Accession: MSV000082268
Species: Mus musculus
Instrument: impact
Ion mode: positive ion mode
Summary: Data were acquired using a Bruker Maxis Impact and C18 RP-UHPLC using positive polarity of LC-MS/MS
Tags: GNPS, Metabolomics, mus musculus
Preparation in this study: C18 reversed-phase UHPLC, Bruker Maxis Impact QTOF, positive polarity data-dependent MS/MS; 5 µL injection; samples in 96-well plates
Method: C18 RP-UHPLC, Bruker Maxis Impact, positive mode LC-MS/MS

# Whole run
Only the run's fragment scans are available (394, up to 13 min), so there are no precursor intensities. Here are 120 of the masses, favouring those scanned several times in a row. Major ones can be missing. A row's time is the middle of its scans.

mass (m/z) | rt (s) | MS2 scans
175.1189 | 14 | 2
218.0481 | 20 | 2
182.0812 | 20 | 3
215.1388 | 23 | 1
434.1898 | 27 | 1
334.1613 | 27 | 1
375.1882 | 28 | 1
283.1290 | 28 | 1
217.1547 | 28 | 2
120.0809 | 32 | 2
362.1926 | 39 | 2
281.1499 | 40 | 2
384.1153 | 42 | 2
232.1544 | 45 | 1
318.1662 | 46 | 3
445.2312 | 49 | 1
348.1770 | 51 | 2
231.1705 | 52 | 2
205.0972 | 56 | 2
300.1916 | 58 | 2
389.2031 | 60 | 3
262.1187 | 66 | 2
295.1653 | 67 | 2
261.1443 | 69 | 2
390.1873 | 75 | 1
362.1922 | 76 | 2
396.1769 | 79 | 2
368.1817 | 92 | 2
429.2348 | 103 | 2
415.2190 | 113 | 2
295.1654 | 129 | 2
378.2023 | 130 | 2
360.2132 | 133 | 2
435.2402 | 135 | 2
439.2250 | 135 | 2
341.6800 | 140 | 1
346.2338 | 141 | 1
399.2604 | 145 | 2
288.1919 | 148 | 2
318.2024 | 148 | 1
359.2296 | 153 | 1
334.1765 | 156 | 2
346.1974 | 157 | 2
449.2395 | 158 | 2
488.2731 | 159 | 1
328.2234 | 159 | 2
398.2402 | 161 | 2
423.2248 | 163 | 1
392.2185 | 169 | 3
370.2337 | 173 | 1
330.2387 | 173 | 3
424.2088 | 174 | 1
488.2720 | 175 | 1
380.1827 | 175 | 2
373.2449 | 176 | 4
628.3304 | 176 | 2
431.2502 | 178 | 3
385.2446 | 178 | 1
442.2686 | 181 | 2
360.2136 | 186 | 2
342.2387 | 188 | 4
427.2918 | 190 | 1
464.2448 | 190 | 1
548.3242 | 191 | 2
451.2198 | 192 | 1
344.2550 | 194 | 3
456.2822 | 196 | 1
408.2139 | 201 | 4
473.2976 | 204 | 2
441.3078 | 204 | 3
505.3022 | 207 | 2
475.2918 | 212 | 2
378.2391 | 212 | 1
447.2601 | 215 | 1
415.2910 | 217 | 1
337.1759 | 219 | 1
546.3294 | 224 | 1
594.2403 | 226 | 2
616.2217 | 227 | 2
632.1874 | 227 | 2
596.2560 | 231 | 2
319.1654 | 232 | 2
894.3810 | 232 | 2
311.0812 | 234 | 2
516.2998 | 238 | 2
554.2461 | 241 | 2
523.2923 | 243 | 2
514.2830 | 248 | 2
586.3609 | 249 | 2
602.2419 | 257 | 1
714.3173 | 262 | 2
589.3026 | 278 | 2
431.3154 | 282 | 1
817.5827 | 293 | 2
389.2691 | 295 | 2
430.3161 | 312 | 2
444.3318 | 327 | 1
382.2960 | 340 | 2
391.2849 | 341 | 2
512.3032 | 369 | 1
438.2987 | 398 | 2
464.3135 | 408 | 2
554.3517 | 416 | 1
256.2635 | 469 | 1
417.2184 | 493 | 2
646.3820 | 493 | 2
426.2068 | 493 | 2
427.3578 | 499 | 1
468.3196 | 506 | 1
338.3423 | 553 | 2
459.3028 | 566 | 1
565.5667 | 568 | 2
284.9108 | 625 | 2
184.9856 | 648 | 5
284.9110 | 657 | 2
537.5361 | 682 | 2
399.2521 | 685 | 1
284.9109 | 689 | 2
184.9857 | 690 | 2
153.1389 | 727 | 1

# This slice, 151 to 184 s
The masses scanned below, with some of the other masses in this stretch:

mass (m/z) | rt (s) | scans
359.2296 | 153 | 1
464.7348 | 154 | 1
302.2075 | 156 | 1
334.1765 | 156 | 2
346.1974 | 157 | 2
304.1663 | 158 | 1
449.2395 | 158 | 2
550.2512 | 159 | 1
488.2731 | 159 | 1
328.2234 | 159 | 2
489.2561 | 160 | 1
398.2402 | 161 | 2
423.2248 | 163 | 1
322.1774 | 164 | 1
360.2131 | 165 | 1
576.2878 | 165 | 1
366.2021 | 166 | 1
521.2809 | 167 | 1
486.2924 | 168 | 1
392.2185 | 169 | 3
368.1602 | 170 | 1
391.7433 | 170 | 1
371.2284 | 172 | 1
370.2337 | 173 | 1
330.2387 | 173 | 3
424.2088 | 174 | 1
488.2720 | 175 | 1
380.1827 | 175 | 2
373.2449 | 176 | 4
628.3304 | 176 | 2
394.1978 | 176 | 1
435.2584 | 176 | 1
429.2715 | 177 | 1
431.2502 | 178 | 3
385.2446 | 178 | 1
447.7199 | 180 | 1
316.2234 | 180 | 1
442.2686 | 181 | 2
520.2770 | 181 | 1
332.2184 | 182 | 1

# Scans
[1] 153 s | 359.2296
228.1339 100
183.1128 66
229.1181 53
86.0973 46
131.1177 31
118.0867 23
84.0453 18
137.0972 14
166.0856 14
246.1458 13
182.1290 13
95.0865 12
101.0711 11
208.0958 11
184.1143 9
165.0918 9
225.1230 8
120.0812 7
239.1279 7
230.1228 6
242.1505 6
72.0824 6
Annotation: C16H31N4O5+; most likely C16H30N4O5 as [M+H]+. No structure assigned. (p = 0.98).
Peak formulas, by exact mass:
- 246.1458 C10H20N3O4+
- 242.1505 C11H20N3O3+
- 239.1279 C13H19O4+
- 229.1181 C10H17N2O4+
- 228.1339 C10H18N3O3+
- 225.1230 C11H17N2O3+
- 183.1128 C9H15N2O2+
- 182.1290 C9H16N3O+
- 166.0856 C9H12NO2+
- 165.0918 C10H13O2+
- 131.1177 C6H15N2O+
- 118.0867 C5H12NO2+
- 101.0711 C4H9N2O+
- 95.0865 C7H11+
- 86.0973 C5H12N+
- 84.0453 C4H6NO+
Chance of each structure for C16H30N4O5 [M+H]+:
- Ile-Gln-Val, CCC(C)C(N)C(=O)NC(CCC(N)=O)C(=O)NC(C(=O)O)C(C)C: 19%
- Leu-Gln-Val, CC(C)CC(N)C(=O)NC(CCC(N)=O)C(=O)NC(C(=O)O)C(C)C: 9%
- none of these: 72%

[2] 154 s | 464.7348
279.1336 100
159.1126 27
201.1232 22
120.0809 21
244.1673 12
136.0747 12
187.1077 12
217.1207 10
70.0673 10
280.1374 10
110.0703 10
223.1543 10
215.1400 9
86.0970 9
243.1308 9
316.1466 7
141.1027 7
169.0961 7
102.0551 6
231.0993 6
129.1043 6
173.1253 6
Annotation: By mass alone: 141.1027 C7H13N2O+, 102.0551 C4H8NO2+, 86.0970 C5H12N+.

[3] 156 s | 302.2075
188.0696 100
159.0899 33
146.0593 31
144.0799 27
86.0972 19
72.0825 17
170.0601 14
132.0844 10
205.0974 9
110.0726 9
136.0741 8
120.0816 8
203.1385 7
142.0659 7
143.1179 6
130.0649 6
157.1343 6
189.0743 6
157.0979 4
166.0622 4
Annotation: Ion formula C14H28N3O4+; adduct and structure open. A better scan would help confirm this. Some main peaks are unassigned, so the spectrum may be mixed.

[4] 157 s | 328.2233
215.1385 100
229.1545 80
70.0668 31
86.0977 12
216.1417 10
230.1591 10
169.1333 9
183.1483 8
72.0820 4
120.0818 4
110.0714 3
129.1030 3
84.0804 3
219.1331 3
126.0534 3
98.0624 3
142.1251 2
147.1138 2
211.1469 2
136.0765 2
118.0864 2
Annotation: Tentatively CCC(C)C(NC(=O)C1CCCN1C(=O)C(N)C(C)C)C(=O)O or a related isomer (C16H29N3O4, [M+H]+). (p = 0.52).
Peak formulas, by exact mass:
- 229.1545 C11H21N2O3+ loss of C5H9NO
- 215.1385 C10H19N2O3+
- 183.1483 C10H19N2O+
- 169.1333 C9H17N2O+
Chance of each structure for C16H29N3O4 [M+H]+:
- CCC(C)C(NC(=O)C1CCCN1C(=O)C(N)C(C)C)C(=O)O: 32%
- Diprotin B, CC(C)CC(NC(=O)C1CCCN1C(=O)C(N)C(C)C)C(=O)O: 21%
- Ile-Pro-Val, CCC(C)C(N)C(=O)N1CCCC1C(=O)NC(C(=O)O)C(C)C: 4%
- none of these: 43%

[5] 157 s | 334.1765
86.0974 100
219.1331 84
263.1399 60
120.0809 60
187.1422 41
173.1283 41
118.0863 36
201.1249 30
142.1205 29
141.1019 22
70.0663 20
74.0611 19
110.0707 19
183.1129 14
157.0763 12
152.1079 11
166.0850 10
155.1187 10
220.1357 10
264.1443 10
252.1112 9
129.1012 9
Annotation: Tentatively Ala-Pro-Phe, CC(N)C(=O)N1CCCC1C(=O)NC(Cc1ccccc1)C(=O)O or a related isomer (C17H23N3O4, [M+H]+). (p = 0.58).
Peak formulas, by exact mass:
- 263.1399 C14H19N2O3+ loss of C3H5NO
- 219.1331 C9H19N2O4+
- 183.1129 C9H15N2O2+
- 173.1283 C8H17N2O2+
- 157.0763 C10H9N2+
- 155.1187 C8H15N2O+
- 152.1079 C9H14NO+
- 141.1019 C7H13N2O+
- 118.0863 C5H12NO2+
- 110.0707 C5H8N3+
- 86.0974 C5H12N+

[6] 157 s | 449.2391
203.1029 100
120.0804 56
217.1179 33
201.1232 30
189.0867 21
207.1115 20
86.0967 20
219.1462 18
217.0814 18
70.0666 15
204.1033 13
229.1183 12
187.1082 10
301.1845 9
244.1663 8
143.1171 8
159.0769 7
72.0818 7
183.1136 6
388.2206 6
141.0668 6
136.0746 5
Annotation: C22H33N4O6+; most likely C22H32N4O6 as [M+H]+. No structure assigned. (p = 0.96).
Peak formulas, by exact mass:
- 244.1663 C11H22N3O3+
- 229.1183 C10H17N2O4+
- 219.1462 C8H19N4O3+
- 217.1179 C9H17N2O4+
- 217.0814 C8H13N2O5+
- 203.1029 C8H15N2O4+
- 201.1232 C9H17N2O3+
- 189.0867 C7H13N2O4+
- 187.1082 C8H15N2O3+
- 183.1136 C9H15N2O2+
- 159.0769 C6H11N2O3+
- 143.1171 C7H15N2O+
- 141.0668 C6H9N2O2+
- 86.0967 C5H12N+
- 72.0818 C4H10N+
Chance of each structure for C22H32N4O6 [M+H]+:
- CC(C)C(N)C(=O)NC(Cc1ccccc1)C(=O)N1CCCC1C(=O)NC(CO)C(=O)O (in silico): 8%
- CC(C)C(NC(=O)C(N)Cc1ccccc1)C(=O)N1CCCC1C(=O)NC(CO)C(=O)O (in silico): 7%
- none of these: 85%

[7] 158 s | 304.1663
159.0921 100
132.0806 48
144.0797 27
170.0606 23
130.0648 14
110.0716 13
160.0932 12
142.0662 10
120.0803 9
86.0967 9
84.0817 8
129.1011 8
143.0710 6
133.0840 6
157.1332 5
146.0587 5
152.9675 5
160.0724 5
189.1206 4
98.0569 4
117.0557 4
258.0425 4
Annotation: [M+H]+ of C16H21N3O3; probably tryptophylvaline, CC(C)C(NC(=O)C(N)Cc1c[nH]c2ccccc12)C(=O)O or a near isomer. (p = 0.72). Likely class: Carboxylic acids and derivatives.
Peak formulas, by exact mass:
- 170.0606 C11H8NO+
- 160.0724 C5H10N3O3+
- 159.0921 C10H11N2+
- 157.1332 C8H17N2O+
- 143.0710 C7H11O3+
- 132.0806 C9H10N+
- 130.0648 C9H8N+
- 110.0716 C5H8N3+
- 86.0967 C5H12N+
- 84.0817 C5H10N+

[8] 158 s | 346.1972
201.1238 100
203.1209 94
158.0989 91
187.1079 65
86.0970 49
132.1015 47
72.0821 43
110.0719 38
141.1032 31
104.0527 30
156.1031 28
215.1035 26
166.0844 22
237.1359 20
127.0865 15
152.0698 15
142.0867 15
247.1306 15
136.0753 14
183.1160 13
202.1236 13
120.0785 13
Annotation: C15H28N3O6+; most likely C15H27N3O6 as [M+H]+. No structure assigned. (p = 0.90).
Peak formulas, by exact mass:
- 247.1306 C13H17N3O2+•
- 237.1359 C13H19NO3+•
- 215.1035 C9H15N2O4+
- 202.1236 C13H16NO+
- 201.1238 C9H17N2O3+
- 187.1079 C8H15N2O3+
- 183.1160 C14H15+
- 152.0698 C8H10NO2+
- 142.0867 C7H12NO2+
- 141.1032 C7H13N2O+
- 136.0753 C8H10NO+
- 132.1015 C6H14NO2+
- 127.0865 C6H11N2O+
- 110.0719 C5H8N3+
- 86.0970 C5H12N+

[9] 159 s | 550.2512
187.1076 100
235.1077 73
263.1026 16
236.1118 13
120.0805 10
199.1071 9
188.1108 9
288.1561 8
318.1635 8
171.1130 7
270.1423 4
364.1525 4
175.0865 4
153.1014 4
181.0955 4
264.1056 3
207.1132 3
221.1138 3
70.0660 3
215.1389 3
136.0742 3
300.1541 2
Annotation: C25H36N5O9+; most likely C25H35N5O9 as [M+H]+. No structure assigned. (p = 0.96).
Peak formulas, by exact mass:
- 318.1635 C8H24N5O8+
- 288.1561 C12H22N3O5+
- 263.1026 C13H15N2O4+
- 235.1077 C12H15N2O3+
- 199.1071 C9H15N2O3+
- 187.1076 C8H15N2O3+
- 175.0865 C10H11N2O+
- 171.1130 C8H15N2O2+
- 153.1014 C8H13N2O+
Chance of each structure for C25H35N5O9 [M+H]+:
- CC(NC(=O)C1CCCN1C(=O)C(NC(=O)C(Cc1ccccc1)NC(=O)C(N)CC(=O)O)C(C)O)C(=O)O (in silico): 21%
- none of these: 79%

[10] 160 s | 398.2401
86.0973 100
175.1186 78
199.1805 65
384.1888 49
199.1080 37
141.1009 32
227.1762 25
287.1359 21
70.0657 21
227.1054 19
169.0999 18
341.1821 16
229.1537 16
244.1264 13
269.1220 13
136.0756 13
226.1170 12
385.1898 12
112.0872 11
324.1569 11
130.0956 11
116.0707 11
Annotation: By mass alone: 136.0756 C8H10NO+, 116.0707 C5H10NO2+, 70.0657 C4H8N+.

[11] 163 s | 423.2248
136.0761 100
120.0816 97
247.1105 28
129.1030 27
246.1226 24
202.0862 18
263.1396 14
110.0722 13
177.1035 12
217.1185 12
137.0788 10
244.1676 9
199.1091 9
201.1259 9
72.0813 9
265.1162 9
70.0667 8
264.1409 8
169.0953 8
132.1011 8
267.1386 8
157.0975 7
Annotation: Ion formula probably C20H31N4O6+. This ion alone may not settle the call. (p = 0.56).
Peak formulas, by exact mass:
- 267.1386 C18H19O2+
- 263.1396 C14H19N2O3+
- 217.1185 C9H17N2O4+
- 202.0862 C12H12NO2+
- 157.0975 C7H13N2O2+
- 136.0761 C8H10NO+
- 132.1011 C6H14NO2+
- 129.1030 C6H13N2O+
- 110.0722 C5H8N3+
- 72.0813 C4H10N+

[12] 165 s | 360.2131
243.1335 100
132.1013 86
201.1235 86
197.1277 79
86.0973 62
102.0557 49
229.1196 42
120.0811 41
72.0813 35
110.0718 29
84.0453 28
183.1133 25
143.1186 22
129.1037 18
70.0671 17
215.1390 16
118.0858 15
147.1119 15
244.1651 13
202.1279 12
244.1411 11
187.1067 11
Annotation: C16H30N3O6+; most likely C16H29N3O6 as [M+H]+. No structure assigned. (p = 0.97).
Peak formulas, by exact mass:
- 244.1651 C11H22N3O3+
- 243.1335 C11H19N2O4+
- 215.1390 C10H19N2O3+
- 201.1235 C9H17N2O3+
- 197.1277 C10H17N2O2+
- 183.1133 C9H15N2O2+
- 143.1186 C7H15N2O+
- 132.1013 C6H14NO2+
- 118.0858 C5H12NO2+
- 110.0718 C5H8N3+
- 102.0557 C4H8NO2+
- 86.0973 C5H12N+
- 84.0453 C4H6NO+
- 72.0813 C4H10N+
Chance of each structure for C16H29N3O6 [M+H]+:
- Val-Glu-Leu, CC(C)CC(NC(=O)C(CCC(=O)O)NC(=O)C(N)C(C)C)C(=O)O: 11%
- Glu-Leu-Val, CC(C)CC(NC(=O)C(N)CCC(=O)O)C(=O)NC(C(=O)O)C(C)C: 6%
- Val-Glu-Ile, CCC(C)C(NC(=O)C(CCC(=O)O)NC(=O)C(N)C(C)C)C(=O)O: 6%
- Glu-Val-Leu, CC(C)CC(NC(=O)C(NC(=O)C(N)CCC(=O)O)C(C)C)C(=O)O: 4%
- Glu-Ile-Val, CCC(C)C(NC(=O)C(N)CCC(=O)O)C(=O)NC(C(=O)O)C(C)C: 3%
- none of these: 70%

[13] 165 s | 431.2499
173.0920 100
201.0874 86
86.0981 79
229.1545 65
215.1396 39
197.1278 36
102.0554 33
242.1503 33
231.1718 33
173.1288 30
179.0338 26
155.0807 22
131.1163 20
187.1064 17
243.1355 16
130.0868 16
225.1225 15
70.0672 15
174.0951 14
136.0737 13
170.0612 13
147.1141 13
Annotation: C19H35N4O7+; most likely C19H34N4O7 as [M+H]+. No structure assigned. (p = 0.94).
Peak formulas, by exact mass:
- 242.1503 C11H20N3O3+
- 229.1545 C11H21N2O3+
- 225.1225 C11H17N2O3+
- 215.1396 C10H19N2O3+
- 201.0874 C8H13N2O4+
- 197.1278 C10H17N2O2+
- 179.0338 C9H7O4+
- 173.1288 C8H17N2O2+
- 173.0920 C7H13N2O3+
- 155.0807 C7H11N2O2+
- 130.0868 C6H12NO2+
- 102.0554 C4H8NO2+

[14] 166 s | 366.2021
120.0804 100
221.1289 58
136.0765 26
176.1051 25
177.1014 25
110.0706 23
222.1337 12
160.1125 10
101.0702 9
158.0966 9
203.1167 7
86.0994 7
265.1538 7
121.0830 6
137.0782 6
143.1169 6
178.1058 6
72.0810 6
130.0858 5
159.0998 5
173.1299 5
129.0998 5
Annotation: C18H28N3O5+; most likely C18H27N3O5 as [M+H]+. No structure assigned. (p = 0.76).
Peak formulas, by exact mass:
- 265.1538 C14H21N2O3+
- 221.1289 C12H17N2O2+
- 177.1014 C10H13N2O+
- 160.1125 C11H14N+
- 158.0966 C11H12N+
- 136.0765 C8H10NO+
- 130.0858 C6H12NO2+
- 110.0706 C5H8N3+
- 101.0702 C4H9N2O+
- 72.0810 C4H10N+
Chance of each structure for C18H27N3O5 [M+H]+:
- Thr-Phe-Val, CC(C)C(NC(=O)C(Cc1ccccc1)NC(=O)C(N)C(C)O)C(=O)O: 29%
- Phe-Thr-Val, CC(C)C(NC(=O)C(NC(=O)C(N)Cc1ccccc1)C(C)O)C(=O)O: 6%
- Phe-Ser-Ile, CCC(C)C(NC(=O)C(CO)NC(=O)C(N)Cc1ccccc1)C(=O)O: 4%
- none of these: 61%

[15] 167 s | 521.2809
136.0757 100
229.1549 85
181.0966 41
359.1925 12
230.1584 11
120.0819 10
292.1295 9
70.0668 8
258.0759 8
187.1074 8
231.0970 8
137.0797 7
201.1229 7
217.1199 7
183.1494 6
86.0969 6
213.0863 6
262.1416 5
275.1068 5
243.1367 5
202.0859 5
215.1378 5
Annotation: By mass alone: 136.0757 C8H10NO+, 86.0969 C5H12N+.

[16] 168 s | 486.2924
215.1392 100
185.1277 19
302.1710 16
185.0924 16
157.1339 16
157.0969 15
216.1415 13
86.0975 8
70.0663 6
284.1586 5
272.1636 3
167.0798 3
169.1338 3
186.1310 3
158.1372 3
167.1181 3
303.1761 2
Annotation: C22H40N5O7+; most likely C22H39N5O7 as [M+H]+. No structure assigned. (p = 0.99).
Peak formulas, by exact mass:
- 302.1710 C13H24N3O5+
- 215.1392 C10H19N2O3+
- 185.1277 C9H17N2O2+
- 185.0924 C8H13N2O3+
- 157.1339 C8H17N2O+
- 157.0969 C7H13N2O2+
- 86.0975 C5H12N+
Chance of each structure for C22H39N5O7 [M+H]+:
- CC(C)CC(N)C(=O)NC(C)C(=O)NC(CO)C(=O)N1CCCC1C(=O)NC(C(=O)O)C(C)C (in silico): 9%
- CC(C)CC(NC(=O)C(C)N)C(=O)NC(CO)C(=O)N1CCCC1C(=O)NC(C(=O)O)C(C)C (in silico): 3%
- none of these: 88%

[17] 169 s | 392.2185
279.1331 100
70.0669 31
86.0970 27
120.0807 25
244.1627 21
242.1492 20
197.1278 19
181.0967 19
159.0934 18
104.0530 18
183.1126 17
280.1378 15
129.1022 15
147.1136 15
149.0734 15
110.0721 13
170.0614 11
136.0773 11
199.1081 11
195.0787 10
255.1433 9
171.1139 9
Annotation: Ion formula probably C20H30N3O5+. (p = 0.59).
Peak formulas, by exact mass:
- 279.1331 C14H19N2O4+
- 242.1492 C11H20N3O3+
- 199.1081 C9H15N2O3+
- 197.1278 C10H17N2O2+
- 183.1126 C9H15N2O2+
- 181.0967 C9H13N2O2+
- 147.1136 C6H15N2O2+
- 129.1022 C6H13N2O+
- 110.0721 C5H8N3+
- 86.0970 C5H12N+
Chance of each structure for C20H29N3O5 [M+H]+:
- Ile-Pro-Tyr, CCC(C)C(N)C(=O)N1CCCC1C(=O)NC(Cc1ccc(O)cc1)C(=O)O: 15%
- Leu-Pro-Tyr, CC(C)CC(N)C(=O)N1CCCC1C(=O)NC(Cc1ccc(O)cc1)C(=O)O: 8%
- Ile-Tyr-Pro, CCC(C)C(N)C(=O)NC(Cc1ccc(O)cc1)C(=O)N1CCCC1C(=O)O: 5%
- CCC(C)C(N)C(=O)N1CCCC1C(=O)NC(Cc1ccccc1O)C(=O)O (in silico): 3%
- none of these: 69%

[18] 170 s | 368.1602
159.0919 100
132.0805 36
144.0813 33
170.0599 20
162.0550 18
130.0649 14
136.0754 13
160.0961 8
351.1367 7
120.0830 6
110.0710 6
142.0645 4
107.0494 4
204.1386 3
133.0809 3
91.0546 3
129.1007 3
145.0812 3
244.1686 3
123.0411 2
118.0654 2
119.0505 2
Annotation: Tentatively Tryptophyltyrosine, NC(Cc1c[nH]c2ccccc12)C(=O)NC(Cc1ccc(O)cc1)C(=O)O or a related isomer (C20H21N3O4, [M+H]+). (p = 0.70).
Peak formulas, by exact mass:
- 170.0599 C11H8NO+
- 162.0550 C9H8NO2+
- 159.0919 C10H11N2+
- 144.0813 C10H10N+
- 142.0645 C10H8N+
- 136.0754 C8H10NO+
- 132.0805 C9H10N+
- 130.0649 C9H8N+
- 110.0710 C5H8N3+

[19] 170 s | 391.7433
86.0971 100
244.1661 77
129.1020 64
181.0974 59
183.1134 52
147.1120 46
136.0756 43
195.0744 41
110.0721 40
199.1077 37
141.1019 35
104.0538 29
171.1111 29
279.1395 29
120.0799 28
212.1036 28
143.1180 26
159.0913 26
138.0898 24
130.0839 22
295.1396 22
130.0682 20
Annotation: By mass alone: 159.0913 C10H11N2+, 143.1180 C7H15N2O+, 136.0756 C8H10NO+, 86.0971 C5H12N+.

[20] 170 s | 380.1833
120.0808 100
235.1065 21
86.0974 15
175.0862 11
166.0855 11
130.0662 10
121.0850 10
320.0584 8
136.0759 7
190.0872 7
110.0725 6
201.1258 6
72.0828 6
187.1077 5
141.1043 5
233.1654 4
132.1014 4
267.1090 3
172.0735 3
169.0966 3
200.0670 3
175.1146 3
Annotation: C18H26N3O6+; most likely C18H25N3O6 as [M+H]+. No structure assigned. A better scan would help confirm this. (p = 0.70).
Peak formulas, by exact mass:
- 233.1654 C14H21N2O+
- 190.0872 C11H12NO2+
- 187.1077 C8H15N2O3+
- 175.0862 C10H11N2O+
- 166.0855 C9H12NO2+
- 136.0759 C8H10NO+
- 130.0662 C9H8N+
- 86.0974 C5H12N+
Chance of each structure for C18H25N3O6 [M+H]+:
- Val-Asp-Phe, CC(C)C(N)C(=O)NC(CC(=O)O)C(=O)NC(Cc1ccccc1)C(=O)O: 27%
- none of these: 73%

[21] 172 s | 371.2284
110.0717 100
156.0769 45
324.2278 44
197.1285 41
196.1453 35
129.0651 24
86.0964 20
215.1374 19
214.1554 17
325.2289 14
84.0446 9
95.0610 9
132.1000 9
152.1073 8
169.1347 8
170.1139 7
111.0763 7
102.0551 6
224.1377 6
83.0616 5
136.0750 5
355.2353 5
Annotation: Ion formula probably C17H31N4O5+. This ion alone may not settle the call. (p = 0.57).
Peak formulas, by exact mass:
- 214.1554 C10H20N3O2+
- 197.1285 C10H17N2O2+
- 196.1453 C10H18N3O+
- 156.0769 C6H10N3O2+
- 152.1073 C9H14NO+
- 136.0750 C8H10NO+
- 129.0651 C5H9N2O2+
- 110.0717 C5H8N3+
- 102.0551 C4H8NO2+
- 95.0610 C5H7N2+
- 86.0964 C5H12N+
- 84.0446 C4H6NO+

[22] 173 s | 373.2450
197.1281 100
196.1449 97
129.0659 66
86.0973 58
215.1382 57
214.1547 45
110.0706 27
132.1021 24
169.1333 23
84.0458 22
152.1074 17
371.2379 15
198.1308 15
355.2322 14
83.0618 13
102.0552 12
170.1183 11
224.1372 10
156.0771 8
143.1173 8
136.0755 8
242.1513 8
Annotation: C17H33N4O5+; most likely C17H32N4O5 as [M+H]+. No structure assigned. (p = 0.96).
Peak formulas, by exact mass:
- 215.1382 C10H19N2O3+
- 214.1547 C10H20N3O2+
- 197.1281 C10H17N2O2+
- 196.1449 C10H18N3O+
- 170.1183 C9H16NO2+
- 169.1333 C9H17N2O+
- 156.0771 C6H10N3O2+
- 152.1074 C9H14NO+
- 143.1173 C7H15N2O+
- 136.0755 C8H10NO+
- 132.1021 C6H14NO2+
- 129.0659 C5H9N2O2+
- 110.0706 C5H8N3+
- 102.0552 C4H8NO2+
- 86.0973 C5H12N+
Chance of each structure for C17H32N4O5 [M+H]+:
- Gln-Ile-Leu, CCC(C)C(NC(=O)C(N)CCC(N)=O)C(=O)NC(CC(C)C)C(=O)O: 13%
- Gln-Leu-Leu, CC(C)CC(NC(=O)C(CC(C)C)NC(=O)C(N)CCC(N)=O)C(=O)O: 12%
- Gln-Leu-Ile, CCC(C)C(NC(=O)C(CC(C)C)NC(=O)C(N)CCC(N)=O)C(=O)O: 8%
- Gln-Ile-Ile, CCC(C)C(NC(=O)C(NC(=O)C(N)CCC(N)=O)C(C)CC)C(=O)O: 6%
- none of these: 61%

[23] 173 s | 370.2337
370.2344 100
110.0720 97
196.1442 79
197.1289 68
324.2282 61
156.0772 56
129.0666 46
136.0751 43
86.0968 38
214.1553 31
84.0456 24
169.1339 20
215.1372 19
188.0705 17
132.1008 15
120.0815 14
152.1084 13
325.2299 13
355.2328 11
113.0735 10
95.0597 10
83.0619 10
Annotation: Ion formula C18H32N3O5+; adduct and structure open. (p = 0.94).
Peak formulas, by exact mass:
- 370.2344 C18H32N3O5+ (precursor)
- 324.2282 C17H30N3O3+ loss of CH2O2
- 214.1553 C10H20N3O2+
- 197.1289 C10H17N2O2+
- 196.1442 C10H18N3O+
- 188.0705 C11H10NO2+
- 169.1339 C9H17N2O+
- 156.0772 C6H10N3O2+
- 136.0751 C8H10NO+
- 129.0666 C5H9N2O2+
- 110.0720 C5H8N3+
- 95.0597 C5H7N2+
- 86.0968 C5H12N+

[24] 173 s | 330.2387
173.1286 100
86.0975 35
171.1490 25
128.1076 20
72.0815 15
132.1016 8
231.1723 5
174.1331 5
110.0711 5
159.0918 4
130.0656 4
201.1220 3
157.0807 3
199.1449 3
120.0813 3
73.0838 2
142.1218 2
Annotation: C16H32N3O4+; most likely C16H31N3O4 as [M+H]+. No structure assigned. (p = 0.96).
Peak formulas, by exact mass:
- 173.1286 C8H17N2O2+
- 171.1490 C9H19N2O+
- 159.0918 C10H11N2+
- 132.1016 C6H14NO2+
- 128.1076 C7H14NO+
- 110.0711 C5H8N3+
- 86.0975 C5H12N+
- 72.0815 C4H10N+

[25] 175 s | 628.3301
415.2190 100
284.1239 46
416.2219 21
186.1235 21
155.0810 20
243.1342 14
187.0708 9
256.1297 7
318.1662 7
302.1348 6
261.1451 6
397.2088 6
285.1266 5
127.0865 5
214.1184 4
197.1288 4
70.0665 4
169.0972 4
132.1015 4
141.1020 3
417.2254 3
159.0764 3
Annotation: C27H46N7O10+; most likely C27H45N7O10 as [M+H]+. No structure assigned. (p = 0.99).
Peak formulas, by exact mass:
- 415.2190 C18H31N4O7+
- 284.1239 C12H18N3O5+
- 243.1342 C11H19N2O4+
- 214.1184 C9H16N3O3+
- 197.1288 C10H17N2O2+
- 187.0708 C7H11N2O4+
- 186.1235 C8H16N3O2+
- 169.0972 C8H13N2O2+
- 155.0810 C7H11N2O2+
- 127.0865 C6H11N2O+
Chance of each structure for C27H45N7O10 [M+H]+:
- CCC(C)C(NC(=O)C(CCC(=O)O)NC(=O)CNC(=O)C1CCCN1C(=O)C(NC(=O)C(N)CC(N)=O)C(C)C)C(=O)O (in silico): 8%
- CC(C)CC(NC(=O)C(CCC(=O)O)NC(=O)CNC(=O)C1CCCN1C(=O)C(NC(=O)C(N)CC(N)=O)C(C)C)C(=O)O (in silico): 3%
- none of these: 89%

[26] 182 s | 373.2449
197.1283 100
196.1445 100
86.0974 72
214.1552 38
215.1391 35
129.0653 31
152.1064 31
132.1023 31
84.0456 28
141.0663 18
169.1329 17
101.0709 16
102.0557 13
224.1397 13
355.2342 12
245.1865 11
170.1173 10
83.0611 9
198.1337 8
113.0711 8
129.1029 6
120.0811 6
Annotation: C17H33N4O5+; most likely C17H32N4O5 as [M+H]+. No structure assigned. (p = 0.97).
Peak formulas, by exact mass:
- 355.2342 C17H31N4O4+ loss of H2O
- 245.1865 C12H25N2O3+
- 224.1397 C11H18N3O2+
- 215.1391 C10H19N2O3+
- 214.1552 C10H20N3O2+
- 197.1283 C10H17N2O2+
- 196.1445 C10H18N3O+
- 170.1173 C9H16NO2+
- 169.1329 C9H17N2O+
- 152.1064 C9H14NO+
- 141.0663 C6H9N2O2+
- 132.1023 C6H14NO2+
- 129.1029 C6H13N2O+
- 129.0653 C5H9N2O2+
- 113.0711 C5H9N2O+
- 102.0557 C4H8NO2+
- 101.0709 C4H9N2O+
- 86.0974 C5H12N+
- 83.0611 C4H7N2+
Chance of each structure for C17H32N4O5 [M+H]+:
- Gln-Ile-Leu, CCC(C)C(NC(=O)C(N)CCC(N)=O)C(=O)NC(CC(C)C)C(=O)O: 13%
- Gln-Leu-Leu, CC(C)CC(NC(=O)C(CC(C)C)NC(=O)C(N)CCC(N)=O)C(=O)O: 12%
- Gln-Leu-Ile, CCC(C)C(NC(=O)C(CC(C)C)NC(=O)C(N)CCC(N)=O)C(=O)O: 8%
- Gln-Ile-Ile, CCC(C)C(NC(=O)C(NC(=O)C(N)CCC(N)=O)C(C)CC)C(=O)O: 6%
- none of these: 61%

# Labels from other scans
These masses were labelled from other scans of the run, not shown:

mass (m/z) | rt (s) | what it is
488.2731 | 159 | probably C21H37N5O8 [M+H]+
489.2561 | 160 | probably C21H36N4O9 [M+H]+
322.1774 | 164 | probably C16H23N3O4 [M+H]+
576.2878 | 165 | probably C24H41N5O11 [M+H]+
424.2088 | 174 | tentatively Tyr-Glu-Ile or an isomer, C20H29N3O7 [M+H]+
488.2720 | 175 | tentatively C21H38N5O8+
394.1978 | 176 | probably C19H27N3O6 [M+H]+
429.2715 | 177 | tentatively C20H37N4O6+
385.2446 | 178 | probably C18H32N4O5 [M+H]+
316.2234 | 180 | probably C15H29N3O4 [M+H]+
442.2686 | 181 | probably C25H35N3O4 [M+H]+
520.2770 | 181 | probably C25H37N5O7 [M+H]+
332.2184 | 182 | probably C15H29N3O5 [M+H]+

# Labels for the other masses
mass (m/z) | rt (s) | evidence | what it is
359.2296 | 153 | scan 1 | probably C16H30N4O5 [M+H]+
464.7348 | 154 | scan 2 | not assigned
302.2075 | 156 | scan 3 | probably C14H28N3O4+ (the spectrum may be mixed)
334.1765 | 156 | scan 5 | tentatively Ala-Pro-Phe or an isomer, C17H23N3O4 [M+H]+
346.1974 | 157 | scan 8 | probably C15H27N3O6 [M+H]+
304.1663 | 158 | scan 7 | likely tryptophylvaline or an isomer, C16H21N3O3 [M+H]+
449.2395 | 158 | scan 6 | probably C22H32N4O6 [M+H]+
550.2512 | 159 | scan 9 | probably C25H35N5O9 [M+H]+
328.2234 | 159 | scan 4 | tentatively CCC(C)C(NC(=O)C1CCCN1C(=O)C(N)C(C)C)C(=O)O or an isomer, C16H29N3O4 [M+H]+
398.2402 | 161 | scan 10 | not assigned
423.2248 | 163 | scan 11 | tentatively C20H31N4O6+
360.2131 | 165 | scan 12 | probably C16H29N3O6 [M+H]+
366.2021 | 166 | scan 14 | probably C18H27N3O5 [M+H]+
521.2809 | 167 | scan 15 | not assigned
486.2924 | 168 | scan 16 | probably C22H39N5O7 [M+H]+
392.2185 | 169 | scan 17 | tentatively C20H30N3O5+
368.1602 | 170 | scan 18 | tentatively Tryptophyltyrosine or an isomer, C20H21N3O4 [M+H]+
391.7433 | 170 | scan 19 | not assigned
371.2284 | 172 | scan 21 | tentatively C17H31N4O5+
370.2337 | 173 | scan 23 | C18H32N3O5+
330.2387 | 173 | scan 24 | probably C16H31N3O4 [M+H]+
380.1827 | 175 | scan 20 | probably C18H25N3O6 [M+H]+
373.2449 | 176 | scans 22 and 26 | probably C17H32N4O5 [M+H]+
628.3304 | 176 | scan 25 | probably C27H45N7O10 [M+H]+
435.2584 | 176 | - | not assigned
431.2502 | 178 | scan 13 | probably C19H34N4O7 [M+H]+
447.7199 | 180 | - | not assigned